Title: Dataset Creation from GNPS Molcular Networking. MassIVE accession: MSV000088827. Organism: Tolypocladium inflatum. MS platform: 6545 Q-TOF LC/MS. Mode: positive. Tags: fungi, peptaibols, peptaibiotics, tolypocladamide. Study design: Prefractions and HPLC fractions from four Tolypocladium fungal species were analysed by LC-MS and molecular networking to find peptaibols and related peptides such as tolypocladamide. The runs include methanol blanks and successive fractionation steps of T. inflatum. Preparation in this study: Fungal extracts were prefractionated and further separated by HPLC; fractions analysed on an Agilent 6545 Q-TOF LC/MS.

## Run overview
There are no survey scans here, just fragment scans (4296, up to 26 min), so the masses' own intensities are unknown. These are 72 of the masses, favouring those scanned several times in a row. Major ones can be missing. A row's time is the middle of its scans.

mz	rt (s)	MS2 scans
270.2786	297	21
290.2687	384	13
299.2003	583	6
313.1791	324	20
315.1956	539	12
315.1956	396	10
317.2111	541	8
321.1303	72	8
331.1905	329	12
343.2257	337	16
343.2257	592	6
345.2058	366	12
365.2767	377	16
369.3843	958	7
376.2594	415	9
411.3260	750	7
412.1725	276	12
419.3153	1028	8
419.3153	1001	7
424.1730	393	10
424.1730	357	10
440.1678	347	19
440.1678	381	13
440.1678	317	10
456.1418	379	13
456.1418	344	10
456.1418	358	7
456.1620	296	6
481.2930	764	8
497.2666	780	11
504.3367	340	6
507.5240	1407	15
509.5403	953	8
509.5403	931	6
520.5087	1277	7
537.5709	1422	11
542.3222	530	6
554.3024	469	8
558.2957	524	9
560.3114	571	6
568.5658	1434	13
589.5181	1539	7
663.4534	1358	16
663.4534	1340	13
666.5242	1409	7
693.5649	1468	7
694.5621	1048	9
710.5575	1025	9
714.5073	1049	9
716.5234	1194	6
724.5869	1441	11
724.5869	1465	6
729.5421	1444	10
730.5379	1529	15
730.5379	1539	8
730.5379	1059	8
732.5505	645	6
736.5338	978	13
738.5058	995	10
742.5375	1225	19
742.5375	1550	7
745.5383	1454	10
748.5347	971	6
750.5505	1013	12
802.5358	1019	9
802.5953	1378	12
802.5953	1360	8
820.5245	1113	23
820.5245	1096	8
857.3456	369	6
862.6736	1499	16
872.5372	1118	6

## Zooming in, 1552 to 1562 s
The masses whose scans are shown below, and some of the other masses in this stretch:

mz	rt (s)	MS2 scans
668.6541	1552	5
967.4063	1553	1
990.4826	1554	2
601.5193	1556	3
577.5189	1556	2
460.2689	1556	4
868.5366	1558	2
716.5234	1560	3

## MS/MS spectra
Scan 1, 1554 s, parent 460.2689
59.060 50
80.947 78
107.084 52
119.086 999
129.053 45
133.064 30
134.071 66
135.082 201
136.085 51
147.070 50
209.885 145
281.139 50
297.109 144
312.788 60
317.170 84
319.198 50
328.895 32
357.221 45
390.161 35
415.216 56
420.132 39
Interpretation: Tentative composition C26H38NO6+. This scan alone may not settle the call.
Assigned peaks: 119.086 = C9H11+ | 281.139 = C15H21O5+

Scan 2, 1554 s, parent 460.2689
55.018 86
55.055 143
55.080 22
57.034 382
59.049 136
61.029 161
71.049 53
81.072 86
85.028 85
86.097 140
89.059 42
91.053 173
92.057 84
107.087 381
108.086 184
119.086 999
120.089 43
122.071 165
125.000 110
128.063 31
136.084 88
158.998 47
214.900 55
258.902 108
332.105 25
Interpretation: Tentative composition C26H38NO6+. This scan alone may not settle the call.
Assigned peaks: 55.018 = C3H3O+ | 55.055 = C4H7+ | 57.034 = C3H5O+ | 59.049 = C3H7O+ | 61.029 = C2H5O2+ | 71.049 = C4H7O+ | 85.028 = C4H5O2+ | 86.097 = C5H12N+ | 119.086 = C9H11+

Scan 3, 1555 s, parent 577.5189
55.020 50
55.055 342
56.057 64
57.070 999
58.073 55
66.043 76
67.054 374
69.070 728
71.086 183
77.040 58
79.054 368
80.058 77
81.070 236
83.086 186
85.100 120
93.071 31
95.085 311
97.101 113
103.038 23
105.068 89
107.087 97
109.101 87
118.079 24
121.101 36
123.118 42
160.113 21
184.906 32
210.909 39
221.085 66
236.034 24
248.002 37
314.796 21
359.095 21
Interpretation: Ion formula C37H69O4+; adduct and structure open.
Assigned peaks: 55.055 = C4H7+ | 57.070 = C4H9+ | 67.054 = C5H7+ | 69.070 = C5H9+ | 71.086 = C5H11+ | 77.040 = C6H5+ | 79.054 = C6H7+ | 81.070 = C6H9+ | 83.086 = C6H11+ | 85.100 = C6H13+ | 95.085 = C7H11+ | 97.101 = C7H13+ | 109.101 = C8H13+

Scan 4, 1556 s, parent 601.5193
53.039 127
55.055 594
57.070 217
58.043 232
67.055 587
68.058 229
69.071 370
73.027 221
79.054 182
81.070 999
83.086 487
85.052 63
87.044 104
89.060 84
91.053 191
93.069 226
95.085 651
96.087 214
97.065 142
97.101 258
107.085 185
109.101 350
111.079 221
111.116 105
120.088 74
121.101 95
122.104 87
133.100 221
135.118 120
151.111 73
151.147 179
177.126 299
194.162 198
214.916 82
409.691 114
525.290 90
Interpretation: Ion C39H69O4+, likely [M+H-H2O]+ of C39H70O5; structure open. Likely class: Glycerolipids.
Assigned peaks: 53.039 = C4H5+ | 55.055 = C4H7+ | 57.070 = C4H9+ | 67.055 = C5H7+ | 69.071 = C5H9+ | 79.054 = C6H7+ | 81.070 = C6H9+ | 83.086 = C6H11+ | 87.044 = C4H7O2+ | 91.053 = C7H7+ | 93.069 = C7H9+ | 95.085 = C7H11+ | 97.065 = C6H9O+ | 97.101 = C7H13+ | 107.085 = C8H11+ | 109.101 = C8H13+ | 121.101 = C9H13+ | 133.100 = C10H13+ | 135.118 = C10H15+ | 151.111 = C10H15O+

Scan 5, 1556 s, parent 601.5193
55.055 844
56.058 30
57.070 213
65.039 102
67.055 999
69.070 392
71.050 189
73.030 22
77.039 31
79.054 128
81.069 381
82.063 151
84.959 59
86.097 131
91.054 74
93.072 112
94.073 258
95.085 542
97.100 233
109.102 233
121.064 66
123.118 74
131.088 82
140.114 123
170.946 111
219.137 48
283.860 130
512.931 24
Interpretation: Fragments with one fitting formula: 121.064 C8H9O+, 91.054 C7H7+, 79.054 C6H7+, 71.050 C4H7O+, 69.070 C5H9+, 67.055 C5H7+, 65.039 C5H5+, 57.070 C4H9+. Formula: undetermined. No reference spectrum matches.

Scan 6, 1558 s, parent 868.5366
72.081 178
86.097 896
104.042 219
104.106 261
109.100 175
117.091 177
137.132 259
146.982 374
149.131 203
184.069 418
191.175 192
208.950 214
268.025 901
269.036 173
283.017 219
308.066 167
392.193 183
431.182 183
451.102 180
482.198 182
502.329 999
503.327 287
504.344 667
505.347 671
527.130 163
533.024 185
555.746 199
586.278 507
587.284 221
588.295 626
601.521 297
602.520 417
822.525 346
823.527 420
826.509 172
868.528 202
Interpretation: Fragments with one fitting formula: 117.091 C6H13O2+, 86.097 C5H12N+, 72.081 C4H10N+. Possible markers: 86.097 (leucine or isoleucine immonium). Formula: undetermined. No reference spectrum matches.

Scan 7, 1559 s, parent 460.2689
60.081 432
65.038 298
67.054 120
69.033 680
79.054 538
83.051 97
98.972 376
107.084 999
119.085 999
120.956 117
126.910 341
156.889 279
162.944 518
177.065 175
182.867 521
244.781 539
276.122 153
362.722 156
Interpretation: Tentative composition C26H38NO6+. This scan alone may not settle the call. Some main peaks are unassigned, so the spectrum may be mixed.

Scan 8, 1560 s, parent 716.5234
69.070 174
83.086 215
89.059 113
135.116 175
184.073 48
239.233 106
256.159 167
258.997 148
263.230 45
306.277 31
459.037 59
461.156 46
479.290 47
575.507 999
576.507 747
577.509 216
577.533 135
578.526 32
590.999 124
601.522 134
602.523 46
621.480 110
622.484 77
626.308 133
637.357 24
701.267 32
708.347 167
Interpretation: Lipid: PE 34:2 (C39H74NO8P, [M+H]+).
Assigned peaks: 69.070 = C5H9+ | 83.086 = C6H11+ | 135.116 = C10H15+

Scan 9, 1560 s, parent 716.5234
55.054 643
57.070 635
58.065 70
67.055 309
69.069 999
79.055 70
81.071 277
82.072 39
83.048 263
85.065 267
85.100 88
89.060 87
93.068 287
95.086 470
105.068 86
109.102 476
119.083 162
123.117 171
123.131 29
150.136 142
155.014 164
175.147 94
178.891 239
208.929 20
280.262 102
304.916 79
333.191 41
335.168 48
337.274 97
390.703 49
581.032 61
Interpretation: Tentative composition C39H75NO8P+. Likely class: Glycerophospholipids.
Assigned peaks: 55.054 = C4H7+ | 57.070 = C4H9+ | 67.055 = C5H7+ | 81.071 = C6H9+ | 85.065 = C5H9O+ | 85.100 = C6H13+ | 95.086 = C7H11+ | 109.102 = C8H13+ | 123.117 = C9H15+ | 337.274 = C21H37O3+

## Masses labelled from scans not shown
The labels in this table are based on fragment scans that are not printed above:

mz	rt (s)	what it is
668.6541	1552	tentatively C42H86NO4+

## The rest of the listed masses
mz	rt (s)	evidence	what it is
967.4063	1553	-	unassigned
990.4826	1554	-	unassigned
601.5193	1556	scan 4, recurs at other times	probably C39H70O5 [M+H-H2O]+ (perhaps background, or a peak's tail)
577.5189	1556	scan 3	C37H69O4+
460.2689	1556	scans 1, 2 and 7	tentatively C26H38NO6+
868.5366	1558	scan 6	unassigned
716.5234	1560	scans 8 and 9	PE 34:2, C39H74NO8P [M+H]+